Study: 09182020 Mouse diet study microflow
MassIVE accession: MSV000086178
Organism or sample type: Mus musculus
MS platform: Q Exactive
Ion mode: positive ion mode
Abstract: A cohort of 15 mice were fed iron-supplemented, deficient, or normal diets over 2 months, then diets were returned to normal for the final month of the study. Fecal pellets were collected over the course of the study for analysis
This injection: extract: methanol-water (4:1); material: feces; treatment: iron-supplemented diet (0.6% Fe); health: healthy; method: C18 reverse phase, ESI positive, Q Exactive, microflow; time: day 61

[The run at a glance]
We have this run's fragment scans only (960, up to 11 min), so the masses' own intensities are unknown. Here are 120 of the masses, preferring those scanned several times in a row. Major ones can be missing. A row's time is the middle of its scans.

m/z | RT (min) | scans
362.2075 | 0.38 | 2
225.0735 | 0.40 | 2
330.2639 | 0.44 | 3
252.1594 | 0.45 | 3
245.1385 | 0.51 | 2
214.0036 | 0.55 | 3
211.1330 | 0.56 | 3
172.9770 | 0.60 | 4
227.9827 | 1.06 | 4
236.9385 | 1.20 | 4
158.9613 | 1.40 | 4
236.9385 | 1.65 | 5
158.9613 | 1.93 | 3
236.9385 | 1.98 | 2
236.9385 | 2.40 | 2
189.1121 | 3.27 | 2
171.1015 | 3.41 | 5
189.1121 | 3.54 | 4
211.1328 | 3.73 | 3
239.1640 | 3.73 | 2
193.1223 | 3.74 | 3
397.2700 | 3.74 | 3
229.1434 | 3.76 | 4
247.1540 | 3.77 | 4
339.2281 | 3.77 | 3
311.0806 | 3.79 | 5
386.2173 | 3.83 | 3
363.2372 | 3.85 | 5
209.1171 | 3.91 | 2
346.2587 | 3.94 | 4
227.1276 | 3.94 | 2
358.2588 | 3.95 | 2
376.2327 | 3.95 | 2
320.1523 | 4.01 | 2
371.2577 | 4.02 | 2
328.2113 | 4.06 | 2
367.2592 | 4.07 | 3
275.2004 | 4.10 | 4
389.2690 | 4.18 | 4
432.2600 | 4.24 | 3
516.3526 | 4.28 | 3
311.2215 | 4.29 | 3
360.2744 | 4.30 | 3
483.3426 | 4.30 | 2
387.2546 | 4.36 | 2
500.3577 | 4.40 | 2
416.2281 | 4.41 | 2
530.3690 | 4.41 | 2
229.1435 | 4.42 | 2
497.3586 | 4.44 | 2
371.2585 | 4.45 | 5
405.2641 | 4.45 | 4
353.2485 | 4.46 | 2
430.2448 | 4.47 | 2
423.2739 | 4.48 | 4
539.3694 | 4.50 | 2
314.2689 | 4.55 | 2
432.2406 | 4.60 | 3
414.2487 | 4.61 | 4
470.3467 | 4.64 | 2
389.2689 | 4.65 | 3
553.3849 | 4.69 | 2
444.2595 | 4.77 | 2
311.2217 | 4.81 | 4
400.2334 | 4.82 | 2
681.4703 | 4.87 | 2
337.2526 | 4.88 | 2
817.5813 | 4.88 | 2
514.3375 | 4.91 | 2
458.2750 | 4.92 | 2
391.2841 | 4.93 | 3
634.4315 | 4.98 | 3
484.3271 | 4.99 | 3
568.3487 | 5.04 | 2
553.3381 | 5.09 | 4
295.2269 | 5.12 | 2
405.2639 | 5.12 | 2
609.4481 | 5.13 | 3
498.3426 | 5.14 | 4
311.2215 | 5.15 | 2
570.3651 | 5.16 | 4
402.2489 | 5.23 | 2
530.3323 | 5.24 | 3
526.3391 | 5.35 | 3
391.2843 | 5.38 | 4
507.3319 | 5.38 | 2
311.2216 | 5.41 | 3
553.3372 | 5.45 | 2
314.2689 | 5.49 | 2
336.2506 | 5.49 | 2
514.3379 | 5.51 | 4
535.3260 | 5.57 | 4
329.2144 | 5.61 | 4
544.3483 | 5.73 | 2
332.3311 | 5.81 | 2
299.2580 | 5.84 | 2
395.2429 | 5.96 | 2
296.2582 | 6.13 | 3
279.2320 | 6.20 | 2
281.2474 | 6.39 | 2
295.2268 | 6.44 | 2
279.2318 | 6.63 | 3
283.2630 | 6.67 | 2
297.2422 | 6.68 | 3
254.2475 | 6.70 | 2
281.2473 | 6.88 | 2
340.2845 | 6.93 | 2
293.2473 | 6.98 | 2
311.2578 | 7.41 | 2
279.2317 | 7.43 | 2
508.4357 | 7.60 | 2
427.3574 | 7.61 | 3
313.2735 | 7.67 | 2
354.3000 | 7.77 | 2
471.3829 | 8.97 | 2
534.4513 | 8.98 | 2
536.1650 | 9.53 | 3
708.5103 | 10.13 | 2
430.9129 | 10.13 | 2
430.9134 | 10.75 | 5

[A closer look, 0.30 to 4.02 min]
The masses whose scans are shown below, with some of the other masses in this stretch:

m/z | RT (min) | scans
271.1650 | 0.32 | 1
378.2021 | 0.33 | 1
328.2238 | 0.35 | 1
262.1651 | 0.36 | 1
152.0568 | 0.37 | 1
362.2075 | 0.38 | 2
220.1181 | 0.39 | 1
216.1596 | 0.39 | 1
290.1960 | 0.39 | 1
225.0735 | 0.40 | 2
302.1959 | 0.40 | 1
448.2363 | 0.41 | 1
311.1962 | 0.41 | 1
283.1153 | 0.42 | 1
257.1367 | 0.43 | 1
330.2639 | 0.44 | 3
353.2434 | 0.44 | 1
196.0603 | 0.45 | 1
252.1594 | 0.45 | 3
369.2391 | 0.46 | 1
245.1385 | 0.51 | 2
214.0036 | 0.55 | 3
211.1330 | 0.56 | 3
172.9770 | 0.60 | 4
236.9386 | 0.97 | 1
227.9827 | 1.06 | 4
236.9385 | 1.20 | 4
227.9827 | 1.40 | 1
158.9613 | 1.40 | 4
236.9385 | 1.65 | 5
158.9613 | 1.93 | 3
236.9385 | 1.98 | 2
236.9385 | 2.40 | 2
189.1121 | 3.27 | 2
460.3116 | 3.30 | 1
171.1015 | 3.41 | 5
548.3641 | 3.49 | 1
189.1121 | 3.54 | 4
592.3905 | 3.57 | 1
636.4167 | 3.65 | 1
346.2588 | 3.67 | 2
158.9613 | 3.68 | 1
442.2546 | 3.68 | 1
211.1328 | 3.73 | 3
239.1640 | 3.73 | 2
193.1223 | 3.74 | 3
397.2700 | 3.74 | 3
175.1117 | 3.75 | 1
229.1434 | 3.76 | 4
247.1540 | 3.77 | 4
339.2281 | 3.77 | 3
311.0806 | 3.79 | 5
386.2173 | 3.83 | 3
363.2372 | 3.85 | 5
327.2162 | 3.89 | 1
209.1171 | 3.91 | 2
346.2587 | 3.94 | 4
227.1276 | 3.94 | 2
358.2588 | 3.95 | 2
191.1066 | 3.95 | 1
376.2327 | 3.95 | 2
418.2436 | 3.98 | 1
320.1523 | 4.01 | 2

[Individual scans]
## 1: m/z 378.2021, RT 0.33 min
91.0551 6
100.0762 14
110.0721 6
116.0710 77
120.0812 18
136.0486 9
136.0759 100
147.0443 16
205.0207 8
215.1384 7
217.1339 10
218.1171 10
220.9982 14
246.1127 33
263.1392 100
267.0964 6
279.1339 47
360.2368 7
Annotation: [M+H]+ of C19H27N3O5; a weak lead is Val-Tyr-Pro, CC(C)C(N)C(=O)NC(Cc1ccc(O)cc1)C(=O)N1CCCC1C(=O)O or something close to it. Confidence 0.52.
Chance of each structure for C19H27N3O5 [M+H]+:
13% Val-Tyr-Pro, CC(C)C(N)C(=O)NC(Cc1ccc(O)cc1)C(=O)N1CCCC1C(=O)O
11% NCCCCC(=O)NC(Cc1ccc(O)cc1)C(=O)N1CCCC1C(=O)O (in silico)
7% Tyr-Val-Pro, CC(C)C(NC(=O)C(N)Cc1ccc(O)cc1)C(=O)N1CCCC1C(=O)O
69% not listed
Assigned peaks:
91.0551 C7H7+
100.0762 C5H10NO+
110.0721 C5H8N3+
116.0710 C5H10NO2+
120.0812 C8H10N+
136.0759 C8H10NO+
147.0443 C9H7O2+
217.1339 C13H17N2O+ (C6H11NO4 lost)
246.1127 C14H16NO3+ (C5H12N2O2 lost)
263.1392 C14H19N2O3+ (C5H9NO2 lost)
279.1339 C14H19N2O4+ (C5H9NO lost)

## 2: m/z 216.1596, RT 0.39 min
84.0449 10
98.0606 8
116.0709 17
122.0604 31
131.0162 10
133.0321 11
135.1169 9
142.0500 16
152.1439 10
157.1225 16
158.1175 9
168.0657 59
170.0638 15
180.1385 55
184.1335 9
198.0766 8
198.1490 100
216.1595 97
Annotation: Ion formula probably C11H22NO3+. This spectrum alone may not be enough to confirm it. Confidence 0.81.
Assigned peaks:
84.0449 C4H6NO+ (C7H16O2 lost)
98.0606 C5H8NO+ (C6H14O2 lost)
116.0709 C5H10NO2+ (C6H12O lost)
135.1169 C10H15+
152.1439 C10H18N+ (CH2O2 + H2O lost)
157.1225 C9H17O2+ (C2H5NO lost)
158.1175 C8H16NO2+ (C3H6O lost)
180.1385 C11H18NO+ (2 H2O lost)
184.1335 C10H18NO2+ (CH4O lost)
198.1490 C11H20NO2+ (H2O lost)
216.1595 C11H22NO3+ precursor

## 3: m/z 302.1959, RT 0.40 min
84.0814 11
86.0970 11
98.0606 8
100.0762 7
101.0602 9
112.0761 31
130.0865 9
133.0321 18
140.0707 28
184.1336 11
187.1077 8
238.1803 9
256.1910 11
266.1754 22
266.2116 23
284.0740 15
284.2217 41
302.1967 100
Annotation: C15H28NO5+; most likely C15H27NO5 as [M+H]+. No structure assigned. Confidence 0.84.
Chance of each structure for C15H27NO5 [M+H]+:
10% CCCCCC(O)C=CCNC(CCCC(=O)O)C(=O)O (in silico)
4% Glu-C10:0, CCCCCCCCCC(=O)NC(CCC(=O)O)C(=O)O
86% not listed
Assigned peaks:
84.0814 C5H10N+
86.0970 C5H12N+
98.0606 C5H8NO+
100.0762 C5H10NO+
101.0602 C5H9O2+
112.0761 C6H10NO+ (C9H18O4 lost)
130.0865 C6H12NO2+ (C9H16O3 lost)
140.0707 C7H10NO2+ (C8H18O3 lost)
184.1336 C10H18NO2+ (C5H10O3 lost)
238.1803 C14H24NO2+ (CH2O2 + H2O lost)
256.1910 C14H26NO3+ (CH2O2 lost)
266.1754 C15H24NO3+ (2 H2O lost)
302.1967 C15H28NO5+ precursor

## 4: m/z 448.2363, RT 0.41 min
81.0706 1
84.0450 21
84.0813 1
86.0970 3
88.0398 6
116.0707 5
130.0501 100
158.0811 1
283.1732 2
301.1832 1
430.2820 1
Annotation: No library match. Ranked ion formulas (unconfirmed): C21H38NO7S+ 0.82. Under C21H38NO7S+: fragment formulas: 130.0501 C5H8NO3+, 116.0707 C5H10NO2+, 88.0398 C3H6NO2+, 84.0450 C4H6NO+.

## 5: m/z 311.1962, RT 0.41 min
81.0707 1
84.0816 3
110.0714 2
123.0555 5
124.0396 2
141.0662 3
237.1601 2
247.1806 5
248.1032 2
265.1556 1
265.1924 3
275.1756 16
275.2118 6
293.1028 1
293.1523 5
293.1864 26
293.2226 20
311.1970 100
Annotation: Ion formula C16H27N2O4+; adduct and structure open. Confidence 0.90.
Assigned peaks:
81.0707 C6H9+
84.0816 C5H10N+
123.0555 C6H7N2O+ (C10H20O3 lost)
124.0396 C6H6NO2+ (C10H21NO2 lost)
141.0662 C6H9N2O2+ (C10H18O2 lost)
237.1601 C13H21N2O2+ (C3H6O2 lost)
247.1806 C15H23N2O+ (CH2O2 + H2O lost)
265.1556 C14H21N2O3+ (C2H6O lost)
265.1924 C15H25N2O2+ (CH2O2 lost)
275.1756 C16H23N2O2+ (2 H2O lost)
293.1864 C16H25N2O3+ (H2O lost)
311.1970 C16H27N2O4+ precursor

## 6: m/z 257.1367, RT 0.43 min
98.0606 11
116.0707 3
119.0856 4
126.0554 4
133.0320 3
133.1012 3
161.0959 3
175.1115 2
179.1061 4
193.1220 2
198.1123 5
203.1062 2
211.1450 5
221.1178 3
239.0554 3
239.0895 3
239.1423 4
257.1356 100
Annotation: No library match. No formula scored well. Mass differences fit 3 H2O to 203.1062, CH2O2 + H2O to 193.1220. Fragments with one fitting formula: 119.0856 C9H11+, 98.0606 C5H8NO+.

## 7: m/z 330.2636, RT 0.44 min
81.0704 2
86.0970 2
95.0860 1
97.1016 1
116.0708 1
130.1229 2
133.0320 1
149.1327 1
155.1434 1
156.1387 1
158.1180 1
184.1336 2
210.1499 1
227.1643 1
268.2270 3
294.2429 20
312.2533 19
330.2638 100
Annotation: C18H36NO4+; most likely C18H35NO4 as [M+H]+. No structure assigned. Confidence 0.83.
Assigned peaks:
81.0704 C6H9+
86.0970 C5H12N+
95.0860 C7H11+
97.1016 C7H13+
116.0708 C5H10NO2+
130.1229 C7H16NO+
149.1327 C11H17+
155.1434 C10H19O+ (C8H17NO3 lost)
156.1387 C9H18NO+ (C9H18O3 lost)
158.1180 C8H16NO2+ (C10H20O2 lost)
184.1336 C10H18NO2+ (C8H18O2 lost)
227.1643 C13H23O3+ (C5H13NO lost)
268.2270 C16H30NO2+ (C2H6O2 lost)
294.2429 C18H32NO2+ (2 H2O lost)
312.2533 C18H34NO3+ (H2O lost)
330.2638 C18H36NO4+ precursor

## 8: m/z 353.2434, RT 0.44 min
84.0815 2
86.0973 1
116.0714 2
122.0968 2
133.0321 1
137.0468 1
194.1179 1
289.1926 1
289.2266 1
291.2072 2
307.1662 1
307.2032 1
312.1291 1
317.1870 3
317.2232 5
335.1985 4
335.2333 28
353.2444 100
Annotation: Ion formula C19H33N2O4+; adduct and structure open. Confidence 0.97.
Assigned peaks:
84.0815 C5H10N+
86.0973 C5H12N+
116.0714 C5H10NO2+
122.0968 C8H12N+
194.1179 C11H16NO2+ (C8H17NO2 lost)
291.2072 C17H27N2O2+ (C2H6O2 lost)
307.2032 C17H27N2O3+ (C2H6O lost)
317.2232 C19H29N2O2+ (2 H2O lost)
335.2333 C19H31N2O3+ (H2O lost)
353.2444 C19H33N2O4+ precursor

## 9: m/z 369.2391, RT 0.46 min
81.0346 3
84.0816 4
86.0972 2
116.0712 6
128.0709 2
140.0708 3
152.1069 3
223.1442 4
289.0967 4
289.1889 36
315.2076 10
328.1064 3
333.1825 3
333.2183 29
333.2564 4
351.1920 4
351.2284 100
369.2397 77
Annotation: C19H33N2O5+; most likely C19H32N2O5 as [M+H]+. No structure assigned. Confidence 0.82.
Chance of each structure for C19H32N2O5 [M+H]+:
37% O=C(O)CCCCCCC1C(=O)NC(=O)N1CCC(O)C1CCCCC1
63% not listed
Assigned peaks:
84.0816 C5H10N+
116.0712 C5H10NO2+
315.2076 C19H27N2O2+ (3 H2O lost)
333.2183 C19H29N2O3+ (2 H2O lost)
351.2284 C19H31N2O4+ (H2O lost)
369.2397 C19H33N2O5+ precursor

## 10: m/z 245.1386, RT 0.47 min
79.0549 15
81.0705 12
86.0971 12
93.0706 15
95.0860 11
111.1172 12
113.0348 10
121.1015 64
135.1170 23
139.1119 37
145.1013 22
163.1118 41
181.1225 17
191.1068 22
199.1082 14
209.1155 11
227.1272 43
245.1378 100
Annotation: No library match. No formula scored well. Mass differences fit 3 H2O to 191.1068, CH2O2 + H2O to 181.1225. Fragments with one fitting formula: 139.1119 C9H15O+, 135.1170 C10H15+, 111.1172 C8H15+, 95.0860 C7H11+, 93.0706 C7H9+, 86.0971 C5H12N+, 81.0705 C6H9+, 79.0549 C6H7+.

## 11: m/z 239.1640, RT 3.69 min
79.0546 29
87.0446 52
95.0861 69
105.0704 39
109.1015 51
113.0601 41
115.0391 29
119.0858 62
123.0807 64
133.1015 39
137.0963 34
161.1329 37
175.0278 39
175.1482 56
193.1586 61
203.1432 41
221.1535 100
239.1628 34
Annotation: Ion formula C14H23O3+; adduct and structure open. Confidence 1.00.
Assigned peaks:
79.0546 C6H7+ (C8H16O3 lost)
87.0446 C4H7O2+ (C10H16O lost)
95.0861 C7H11+ (C7H12O3 lost)
105.0704 C8H9+ (C6H14O3 lost)
109.1015 C8H13+ (C6H10O3 lost)
113.0601 C6H9O2+ (C8H14O lost)
115.0391 C5H7O3+ (C9H16 lost)
119.0858 C9H11+ (C5H12O3 lost)
123.0807 C8H11O+ (C6H12O2 lost)
137.0963 C9H13O+ (C5H10O2 lost)
161.1329 C12H17+ (C2H6O3 lost)
175.1482 C13H19+ (CH2O2 + H2O lost)
193.1586 C13H21O+ (CH2O2 lost)
203.1432 C14H19O+ (2 H2O lost)
221.1535 C14H21O2+ (H2O lost)
239.1628 C14H23O3+ precursor

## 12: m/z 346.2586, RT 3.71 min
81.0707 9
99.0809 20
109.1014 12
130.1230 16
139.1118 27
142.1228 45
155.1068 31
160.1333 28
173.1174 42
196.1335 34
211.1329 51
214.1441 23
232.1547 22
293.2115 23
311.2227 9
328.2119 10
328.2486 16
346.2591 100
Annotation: C18H36NO5+; most likely C18H35NO5 as [M+H]+. No structure assigned. Confidence 0.88.
Assigned peaks:
81.0707 C6H9+
99.0809 C6H11O+
109.1014 C8H13+
130.1230 C7H16NO+
139.1118 C9H15O+
142.1228 C8H16NO+
155.1068 C9H15O2+ (C9H21NO3 lost)
160.1333 C8H18NO2+ (C10H18O3 lost)
173.1174 C9H17O3+ (C9H19NO2 lost)
214.1441 C11H20NO3+ (C7H16O2 lost)
232.1547 C11H22NO4+ (C7H14O lost)
293.2115 C18H29O3+ (2 H2O + NH3 lost)
311.2227 C18H31O4+ (H2O + NH3 lost)
328.2486 C18H34NO4+ (H2O lost)
346.2591 C18H36NO5+ precursor

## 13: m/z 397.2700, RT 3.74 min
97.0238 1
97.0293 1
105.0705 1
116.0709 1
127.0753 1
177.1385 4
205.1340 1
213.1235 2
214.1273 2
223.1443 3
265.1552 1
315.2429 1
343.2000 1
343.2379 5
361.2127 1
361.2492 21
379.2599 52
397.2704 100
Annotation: Ion formula C21H37N2O5+; adduct and structure open. Confidence 0.93.
Assigned peaks:
177.1385 C11H17N2+
223.1443 C12H19N2O2+ (C9H18O3 lost)
343.2379 C21H31N2O2+ (3 H2O lost)
361.2492 C21H33N2O3+ (2 H2O lost)
379.2599 C21H35N2O4+ (H2O lost)
397.2704 C21H37N2O5+ precursor

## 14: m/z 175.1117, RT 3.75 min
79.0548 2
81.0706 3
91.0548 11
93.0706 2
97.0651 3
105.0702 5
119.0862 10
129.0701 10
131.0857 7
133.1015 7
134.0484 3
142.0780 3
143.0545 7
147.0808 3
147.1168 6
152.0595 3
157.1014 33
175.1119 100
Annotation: Ion formula C12H15O+; adduct and structure open. May be an in-source fragment. Confidence 1.00.
Assigned peaks:
79.0548 C6H7+ (C6H8O lost)
81.0706 C6H9+ (C6H6O lost)
91.0548 C7H7+ (C5H8O lost)
93.0706 C7H9+ (C5H6O lost)
97.0651 C6H9O+ (C6H6 lost)
105.0702 C8H9+ (C4H6O lost)
119.0862 C9H11+ (C3H4O lost)
129.0701 C10H9+ (C2H6O lost)
131.0857 C10H11+ (C2H4O lost)
147.0808 C10H11O+ (C2H4 lost)
147.1168 C11H15+ (CO lost)
157.1014 C12H13+ (H2O lost)
175.1119 C12H15O+ precursor

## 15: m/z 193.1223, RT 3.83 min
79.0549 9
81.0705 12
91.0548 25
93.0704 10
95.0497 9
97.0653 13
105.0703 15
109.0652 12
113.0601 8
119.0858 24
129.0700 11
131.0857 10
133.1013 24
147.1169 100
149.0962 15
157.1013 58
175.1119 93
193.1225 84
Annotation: Ion formula C12H17O2+; adduct and structure open. Confidence 1.00.
Assigned peaks:
79.0549 C6H7+ (C6H10O2 lost)
81.0705 C6H9+ (C6H8O2 lost)
91.0548 C7H7+ (C5H10O2 lost)
93.0704 C7H9+ (C5H8O2 lost)
95.0497 C6H7O+ (C6H10O lost)
97.0653 C6H9O+ (C6H8O lost)
105.0703 C8H9+ (C4H8O2 lost)
109.0652 C7H9O+ (C5H8O lost)
113.0601 C6H9O2+ (C6H8 lost)
119.0858 C9H11+ (C3H6O2 lost)
129.0700 C10H9+
131.0857 C10H11+ (C2H6O2 lost)
147.1169 C11H15+ (CH2O2 lost)
149.0962 C10H13O+ (C2H4O lost)
157.1013 C12H13+ (2 H2O lost)
175.1119 C12H15O+ (H2O lost)
193.1225 C12H17O2+ precursor

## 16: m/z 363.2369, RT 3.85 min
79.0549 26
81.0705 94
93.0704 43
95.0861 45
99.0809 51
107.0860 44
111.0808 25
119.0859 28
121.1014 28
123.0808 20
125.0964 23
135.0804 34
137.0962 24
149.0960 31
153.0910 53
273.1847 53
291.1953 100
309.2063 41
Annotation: C18H35O7+; most likely C18H34O7 as [M+H]+. No structure assigned. Confidence 0.97.
Assigned peaks:
79.0549 C6H7+
81.0705 C6H9+
93.0704 C7H9+
95.0861 C7H11+
99.0809 C6H11O+
107.0860 C8H11+
111.0808 C7H11O+
119.0859 C9H11+
123.0808 C8H11O+
125.0964 C8H13O+
135.0804 C9H11O+
137.0962 C9H13O+
149.0960 C10H13O+
153.0910 C9H13O2+
273.1847 C18H25O2+
291.1953 C18H27O3+
309.2063 C18H29O4+ (3 H2O lost)

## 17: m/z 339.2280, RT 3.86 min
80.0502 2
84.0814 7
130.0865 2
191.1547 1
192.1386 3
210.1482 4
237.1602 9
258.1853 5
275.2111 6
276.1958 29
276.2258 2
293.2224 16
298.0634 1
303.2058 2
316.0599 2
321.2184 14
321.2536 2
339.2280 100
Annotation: Ion formula C18H31N2O4+; adduct and structure open. Confidence 0.97.
Assigned peaks:
80.0502 C5H6N+
84.0814 C5H10N+
130.0865 C6H12NO2+
191.1547 C12H19N2+ (C6H12O4 lost)
192.1386 C12H18NO+ (C6H13NO3 lost)
237.1602 C13H21N2O2+ (C5H10O2 lost)
258.1853 C17H24NO+
276.1958 C17H26NO2+ (CH5NO2 lost)
293.2224 C17H29N2O2+ (CH2O2 lost)
321.2184 C18H29N2O3+ (H2O lost)
339.2280 C18H31N2O4+ precursor

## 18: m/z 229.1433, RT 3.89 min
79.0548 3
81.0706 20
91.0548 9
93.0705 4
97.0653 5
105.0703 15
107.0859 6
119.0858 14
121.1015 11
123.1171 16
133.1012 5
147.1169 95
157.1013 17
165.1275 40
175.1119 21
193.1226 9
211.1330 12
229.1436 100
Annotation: Level 3: C12H20O4 | [M+H]+ | FA 12:2;O2 or isomer.
Assigned peaks:
79.0548 C6H7+ (C6H14O4 lost)
81.0706 C6H9+ (C6H12O4 lost)
91.0548 C7H7+
93.0705 C7H9+ (C5H12O4 lost)
97.0653 C6H9O+ (C6H12O3 lost)
105.0703 C8H9+
107.0859 C8H11+ (C4H10O4 lost)
119.0858 C9H11+
123.1171 C9H15+ (C3H6O4 lost)
147.1169 C11H15+
157.1013 C12H13+
165.1275 C11H17O+ (CH2O2 + H2O lost)
175.1119 C12H15O+ (3 H2O lost)
193.1226 C12H17O2+ (2 H2O lost)
229.1436 C12H21O4+ precursor

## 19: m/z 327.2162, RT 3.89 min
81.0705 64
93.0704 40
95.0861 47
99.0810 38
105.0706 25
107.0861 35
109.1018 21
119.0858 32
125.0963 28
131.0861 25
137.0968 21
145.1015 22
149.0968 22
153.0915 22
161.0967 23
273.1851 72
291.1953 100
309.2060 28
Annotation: Comes out with scan 16, and together they fit one molecule, C18H34O7, as [M+H]+ there and [M+H-2H2O]+ here. So this ion is probably C18H31O5+.
Assigned peaks:
81.0705 C6H9+
93.0704 C7H9+
95.0861 C7H11+
99.0810 C6H11O+
105.0706 C8H9+
107.0861 C8H11+
109.1018 C8H13+
119.0858 C9H11+
125.0963 C8H13O+
131.0861 C10H11+
137.0968 C9H13O+ (C9H18O4 lost)
145.1015 C11H13+
149.0968 C10H13O+ (C8H18O4 lost)
153.0915 C9H13O2+ (C9H18O3 lost)
161.0967 C11H13O+
273.1851 C18H25O2+ (3 H2O lost)
291.1953 C18H27O3+ (2 H2O lost)
309.2060 C18H29O4+ (H2O lost)

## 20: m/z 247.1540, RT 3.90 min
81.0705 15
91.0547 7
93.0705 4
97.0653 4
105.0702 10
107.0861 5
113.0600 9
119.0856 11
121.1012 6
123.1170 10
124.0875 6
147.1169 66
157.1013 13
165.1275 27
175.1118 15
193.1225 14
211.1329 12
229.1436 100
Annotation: C12H23O5+; most likely C12H22O5 as [M+H]+. No structure assigned. Confidence 1.00.
Chance of each structure for C12H22O5 [M+H]+:
43% 3-hydroxydodecanedioic acid, O=C(O)CCCCCCCCC(O)CC(=O)O
8% 6-hydroxydodecanedioic acid, O=C(O)CCCCCC(O)CCCCC(=O)O
5% 5-hydroxydodecanedioic acid, O=C(O)CCCCCCC(O)CCCC(=O)O
44% not listed
Assigned peaks:
81.0705 C6H9+ (C6H14O5 lost)
91.0547 C7H7+
105.0702 C8H9+
107.0861 C8H11+
113.0600 C6H9O2+ (C6H14O3 lost)
119.0856 C9H11+
123.1170 C9H15+ (C3H8O5 lost)
147.1169 C11H15+
157.1013 C12H13+
165.1275 C11H17O+
175.1118 C12H15O+
193.1225 C12H17O2+ (3 H2O lost)
211.1329 C12H19O3+ (2 H2O lost)
229.1436 C12H21O4+ (H2O lost)

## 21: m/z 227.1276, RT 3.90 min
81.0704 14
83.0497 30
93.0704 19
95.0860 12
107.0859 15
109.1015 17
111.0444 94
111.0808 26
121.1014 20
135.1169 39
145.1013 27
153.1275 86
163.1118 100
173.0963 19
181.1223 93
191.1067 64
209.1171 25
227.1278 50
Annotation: C12H19O4+; most likely C12H18O4 as [M+H]+. No structure assigned. Confidence 0.85.
Assigned peaks:
81.0704 C6H9+ (C6H10O4 lost)
83.0497 C5H7O+ (C7H12O3 lost)
93.0704 C7H9+ (C5H10O4 lost)
95.0860 C7H11+ (C5H8O4 lost)
107.0859 C8H11+ (C4H8O4 lost)
109.1015 C8H13+ (C4H6O4 lost)
111.0444 C6H7O2+ (C6H12O2 lost)
111.0808 C7H11O+ (C5H8O3 lost)
135.1169 C10H15+ (C2H4O4 lost)
145.1013 C11H13+
153.1275 C10H17O+ (C2H2O3 lost)
163.1118 C11H15O+ (CH2O2 + H2O lost)
173.0963 C12H13O+ (3 H2O lost)
181.1223 C11H17O2+ (CH2O2 lost)
191.1067 C12H15O2+ (2 H2O lost)
209.1171 C12H17O3+ (H2O lost)
227.1278 C12H19O4+ precursor

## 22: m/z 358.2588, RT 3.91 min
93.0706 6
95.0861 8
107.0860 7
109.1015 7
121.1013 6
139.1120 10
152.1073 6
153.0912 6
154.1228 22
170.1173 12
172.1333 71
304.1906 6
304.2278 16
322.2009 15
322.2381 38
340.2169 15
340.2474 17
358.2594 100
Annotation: C19H36NO5+; most likely C19H35NO5 as [M+H]+. No structure assigned. Confidence 0.82.
Chance of each structure for C19H35NO5 [M+H]+:
7% CC1(C)CC(O)CC(C)(C)N1OC(=O)CCCCCCCCC(=O)O
5% CC1(C)CC(OC(=O)CCCCCCCCC(=O)O)CC(C)(C)N1O
88% not listed
Assigned peaks:
93.0706 C7H9+
95.0861 C7H11+
107.0860 C8H11+
109.1015 C8H13+
139.1120 C9H15O+
152.1073 C9H14NO+
153.0912 C9H13O2+
154.1228 C9H16NO+
170.1173 C9H16NO2+ (C10H20O3 lost)
172.1333 C9H18NO2+ (C10H18O3 lost)
304.2278 C19H30NO2+ (3 H2O lost)
322.2381 C19H32NO3+ (2 H2O lost)
358.2594 C19H36NO5+ precursor

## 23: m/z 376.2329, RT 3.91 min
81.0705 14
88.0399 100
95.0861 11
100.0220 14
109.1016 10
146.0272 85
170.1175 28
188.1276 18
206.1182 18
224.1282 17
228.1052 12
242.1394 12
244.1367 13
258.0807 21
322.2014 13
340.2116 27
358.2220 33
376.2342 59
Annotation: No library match. No formula scored well. Mass differences fit 2 H2O to 340.2116, 3 H2O to 322.2014. Fragments with one fitting formula: 170.1175 C9H16NO2+, 109.1016 C8H13+, 95.0861 C7H11+, 88.0399 C3H6NO2+, 81.0705 C6H9+.

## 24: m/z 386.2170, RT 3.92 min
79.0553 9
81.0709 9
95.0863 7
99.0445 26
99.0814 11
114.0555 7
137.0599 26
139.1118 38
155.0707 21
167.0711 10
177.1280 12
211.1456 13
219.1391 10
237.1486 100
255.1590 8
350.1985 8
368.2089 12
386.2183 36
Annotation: Ion formula C19H32NO7+; adduct and structure open. Confidence 0.97.
Assigned peaks:
79.0553 C6H7+
81.0709 C6H9+
95.0863 C7H11+
99.0445 C5H7O2+
99.0814 C6H11O+
114.0555 C5H8NO2+
137.0599 C8H9O2+
139.1118 C9H15O+
155.0707 C8H11O3+
167.0711 C9H11O3+
177.1280 C12H17O+
219.1391 C14H19O2+ (C5H13NO5 lost)
237.1486 C14H21O3+ (C5H11NO4 lost)
255.1590 C14H23O4+ (C5H9NO3 lost)
368.2089 C19H30NO6+ (H2O lost)
386.2183 C19H32NO7+ precursor

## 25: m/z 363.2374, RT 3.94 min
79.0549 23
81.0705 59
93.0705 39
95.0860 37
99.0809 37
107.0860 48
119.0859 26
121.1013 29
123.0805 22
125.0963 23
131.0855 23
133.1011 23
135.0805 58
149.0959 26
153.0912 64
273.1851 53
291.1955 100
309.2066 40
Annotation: C18H35O7+; most likely C18H34O7 as [M+H]+. No structure assigned. Confidence 0.97.
Assigned peaks:
79.0549 C6H7+
81.0705 C6H9+
93.0705 C7H9+
95.0860 C7H11+
99.0809 C6H11O+
107.0860 C8H11+
119.0859 C9H11+
123.0805 C8H11O+
125.0963 C8H13O+
131.0855 C10H11+
135.0805 C9H11O+
149.0959 C10H13O+
153.0912 C9H13O2+
273.1851 C18H25O2+
291.1955 C18H27O3+
309.2066 C18H29O4+ (3 H2O lost)

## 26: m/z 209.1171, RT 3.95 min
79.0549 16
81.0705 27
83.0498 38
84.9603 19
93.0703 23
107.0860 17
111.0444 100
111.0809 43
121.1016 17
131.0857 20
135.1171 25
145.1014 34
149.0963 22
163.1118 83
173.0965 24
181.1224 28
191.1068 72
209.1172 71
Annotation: Appears at about the same time as scan 21, and together they fit one molecule, C12H18O4, as [M+H]+ there and [M+H-H2O]+ here. That would make the ion C12H17O3+.
Assigned peaks:
79.0549 C6H7+ (C6H10O3 lost)
81.0705 C6H9+ (C6H8O3 lost)
83.0498 C5H7O+ (C7H10O2 lost)
93.0703 C7H9+ (C5H8O3 lost)
107.0860 C8H11+ (C4H6O3 lost)
111.0444 C6H7O2+ (C6H10O lost)
111.0809 C7H11O+ (C5H6O2 lost)
131.0857 C10H11+ (C2H6O3 lost)
135.1171 C10H15+ (C2H2O3 lost)
145.1014 C11H13+ (CH2O2 + H2O lost)
149.0963 C10H13O+ (C2H4O2 lost)
163.1118 C11H15O+ (CH2O2 lost)
173.0965 C12H13O+ (2 H2O lost)
181.1224 C11H17O2+ (CO lost)
191.1068 C12H15O2+ (H2O lost)
209.1172 C12H17O3+ precursor

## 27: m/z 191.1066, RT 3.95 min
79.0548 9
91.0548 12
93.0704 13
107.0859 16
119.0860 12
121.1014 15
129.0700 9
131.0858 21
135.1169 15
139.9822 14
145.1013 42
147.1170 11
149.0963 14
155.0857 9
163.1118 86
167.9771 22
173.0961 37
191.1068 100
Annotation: Comes out with scan 21, and the two masses fit one molecule, C12H18O4, as [M+H]+ there and [M+H-2H2O]+ here. The ion is then C12H15O2+.
Assigned peaks:
79.0548 C6H7+ (C6H8O2 lost)
91.0548 C7H7+ (C5H8O2 lost)
93.0704 C7H9+ (C5H6O2 lost)
107.0859 C8H11+ (C4H4O2 lost)
119.0860 C9H11+ (C3H4O2 lost)
129.0700 C10H9+ (C2H6O2 lost)
131.0858 C10H11+ (C2H4O2 lost)
135.1169 C10H15+ (C2O2 lost)
145.1013 C11H13+ (CH2O2 lost)
147.1170 C11H15+ (CO2 lost)
149.0963 C10H13O+ (C2H2O lost)
155.0857 C12H11+ (2 H2O lost)
163.1118 C11H15O+ (CO lost)
173.0961 C12H13O+ (H2O lost)
191.1068 C12H15O2+ precursor

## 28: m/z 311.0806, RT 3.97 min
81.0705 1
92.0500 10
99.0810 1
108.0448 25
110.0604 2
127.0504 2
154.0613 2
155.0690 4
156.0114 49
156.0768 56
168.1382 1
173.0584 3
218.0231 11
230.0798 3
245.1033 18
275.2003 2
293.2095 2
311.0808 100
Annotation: Neutral formula C12H14N4O4S ([M+H]+); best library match Sulfadimethoxine, SMILES Nc1ccc(S(=O)(=O)Nc2cc(OC)nc(OC)n2)cc1.
Assigned peaks:
92.0500 C6H6N+
108.0448 C6H6NO+
110.0604 C6H8NO+
127.0504 C5H7N2O2+ (C7H8N2O2S lost)
154.0613 C6H8N3O2+ (C6H7NO2S lost)
156.0114 C6H6NO2S+ (C6H9N3O2 lost)
156.0768 C6H10N3O2+ (C6H5NO2S lost)
218.0231 C6H8N3O4S+ (C6H7N lost)
245.1033 C12H13N4O2+ (H2O2S lost)
311.0808 C12H15N4O4S+ precursor

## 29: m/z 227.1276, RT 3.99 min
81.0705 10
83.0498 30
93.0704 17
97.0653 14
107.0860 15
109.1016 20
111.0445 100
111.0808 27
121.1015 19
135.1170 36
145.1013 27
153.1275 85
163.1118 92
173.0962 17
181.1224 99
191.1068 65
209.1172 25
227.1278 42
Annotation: C12H19O4+; most likely C12H18O4 as [M+H]+. No structure assigned. Confidence 0.85.
Assigned peaks:
81.0705 C6H9+ (C6H10O4 lost)
83.0498 C5H7O+ (C7H12O3 lost)
93.0704 C7H9+ (C5H10O4 lost)
97.0653 C6H9O+ (C6H10O3 lost)
107.0860 C8H11+ (C4H8O4 lost)
109.1016 C8H13+ (C4H6O4 lost)
111.0445 C6H7O2+ (C6H12O2 lost)
111.0808 C7H11O+ (C5H8O3 lost)
135.1170 C10H15+ (C2H4O4 lost)
145.1013 C11H13+
153.1275 C10H17O+ (C2H2O3 lost)
163.1118 C11H15O+ (CH2O2 + H2O lost)
173.0962 C12H13O+ (3 H2O lost)
181.1224 C11H17O2+ (CH2O2 lost)
191.1068 C12H15O2+ (2 H2O lost)
209.1172 C12H17O3+ (H2O lost)
227.1278 C12H19O4+ precursor

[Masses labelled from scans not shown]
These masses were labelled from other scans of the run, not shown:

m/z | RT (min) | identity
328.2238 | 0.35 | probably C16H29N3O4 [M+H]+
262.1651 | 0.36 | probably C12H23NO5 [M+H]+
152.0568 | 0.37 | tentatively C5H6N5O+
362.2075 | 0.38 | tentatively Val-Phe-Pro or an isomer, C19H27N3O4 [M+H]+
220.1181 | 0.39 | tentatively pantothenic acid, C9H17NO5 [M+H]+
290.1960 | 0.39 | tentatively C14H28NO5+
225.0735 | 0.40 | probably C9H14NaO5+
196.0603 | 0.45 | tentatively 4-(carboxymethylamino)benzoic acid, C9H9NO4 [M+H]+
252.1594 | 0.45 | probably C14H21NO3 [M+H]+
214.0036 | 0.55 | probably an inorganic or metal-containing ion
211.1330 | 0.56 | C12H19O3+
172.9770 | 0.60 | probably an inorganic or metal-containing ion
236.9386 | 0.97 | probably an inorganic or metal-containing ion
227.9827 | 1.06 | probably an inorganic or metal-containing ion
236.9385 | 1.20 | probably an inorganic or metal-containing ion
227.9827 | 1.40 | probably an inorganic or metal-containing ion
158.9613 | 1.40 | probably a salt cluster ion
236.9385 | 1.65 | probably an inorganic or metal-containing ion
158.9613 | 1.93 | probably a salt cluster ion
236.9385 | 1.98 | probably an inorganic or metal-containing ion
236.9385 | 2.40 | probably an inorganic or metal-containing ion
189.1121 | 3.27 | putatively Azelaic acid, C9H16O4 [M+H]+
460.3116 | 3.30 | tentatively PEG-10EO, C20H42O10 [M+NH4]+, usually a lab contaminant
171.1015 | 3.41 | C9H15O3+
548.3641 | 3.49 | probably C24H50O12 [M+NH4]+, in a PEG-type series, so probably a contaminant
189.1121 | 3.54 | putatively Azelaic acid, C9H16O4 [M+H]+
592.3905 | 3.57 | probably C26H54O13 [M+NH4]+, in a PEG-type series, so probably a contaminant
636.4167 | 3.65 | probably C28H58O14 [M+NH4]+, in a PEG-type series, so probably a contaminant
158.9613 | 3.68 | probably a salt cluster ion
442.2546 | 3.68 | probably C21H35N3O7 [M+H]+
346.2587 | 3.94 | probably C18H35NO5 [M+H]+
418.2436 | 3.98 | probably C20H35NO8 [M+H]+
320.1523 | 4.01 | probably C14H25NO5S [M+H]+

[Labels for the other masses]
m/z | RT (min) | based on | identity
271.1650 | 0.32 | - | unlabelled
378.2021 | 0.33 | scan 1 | tentatively Val-Tyr-Pro or an isomer, C19H27N3O5 [M+H]+
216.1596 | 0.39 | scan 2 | tentatively C11H22NO3+
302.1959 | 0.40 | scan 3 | probably C15H27NO5 [M+H]+
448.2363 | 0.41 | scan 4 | unlabelled
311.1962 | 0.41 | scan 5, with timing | probably [M+H-NH3]+ of the molecule that gives 328.2238 (C16H29N3O4)
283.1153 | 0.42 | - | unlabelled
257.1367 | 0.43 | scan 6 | unlabelled
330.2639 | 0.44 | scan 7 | probably C18H35NO4 [M+H]+
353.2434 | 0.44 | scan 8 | C19H33N2O4+
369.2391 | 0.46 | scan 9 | probably C19H32N2O5 [M+H]+
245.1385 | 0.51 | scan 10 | unlabelled
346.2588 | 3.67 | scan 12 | probably C18H35NO5 [M+H]+
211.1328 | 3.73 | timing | probably [M+H-H2O]+ of the molecule that gives 229.1434 (tentatively FA 12:2;O2 or an isomer)
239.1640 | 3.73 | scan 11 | C14H23O3+
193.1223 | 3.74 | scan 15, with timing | probably [M+H-2H2O]+ of the molecule that gives 229.1434 (tentatively FA 12:2;O2 or an isomer)
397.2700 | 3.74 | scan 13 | C21H37N2O5+
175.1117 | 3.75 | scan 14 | C12H15O+
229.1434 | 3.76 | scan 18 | tentatively FA 12:2;O2 or an isomer, C12H20O4 [M+H]+
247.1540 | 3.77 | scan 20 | probably C12H22O5 [M+H]+
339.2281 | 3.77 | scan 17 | C18H31N2O4+
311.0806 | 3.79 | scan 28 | putatively Sulfadimethoxine, C12H14N4O4S [M+H]+, often an added standard
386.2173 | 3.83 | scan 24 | C19H32NO7+
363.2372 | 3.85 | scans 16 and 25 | probably C18H34O7 [M+H]+
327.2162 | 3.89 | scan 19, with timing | probably [M+H-2H2O]+ of the molecule that gives 363.2372 (C18H34O7)
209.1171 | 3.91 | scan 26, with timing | probably [M+H-H2O]+ of the molecule that gives 227.1276 (C12H18O4)
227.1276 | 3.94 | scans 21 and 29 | probably C12H18O4 [M+H]+
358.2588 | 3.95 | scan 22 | probably C19H35NO5 [M+H]+
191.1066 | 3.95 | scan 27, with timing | probably [M+H-2H2O]+ of the molecule that gives 227.1276 (C12H18O4)
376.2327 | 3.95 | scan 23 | unlabelled

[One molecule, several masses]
- At 0.35 min, 2 masses probably come from one molecule, C16H29N3O4: 328.2238 [M+H]+ and 311.1962 [M+H-NH3]+.
- At 3.76 min, 3 masses probably come from one molecule, tentatively FA 12:2;O2 or an isomer (C12H20O4): 229.1434 [M+H]+, 211.1328 [M+H-H2O]+ and 193.1223 [M+H-2H2O]+.
- At 3.85 min, 2 masses probably come from one molecule, C18H34O7: 363.2372 [M+H]+ and 327.2162 [M+H-2H2O]+.
- At 3.94 min, 3 masses probably come from one molecule, C12H18O4: 227.1276 [M+H]+, 209.1171 [M+H-H2O]+ and 191.1066 [M+H-2H2O]+.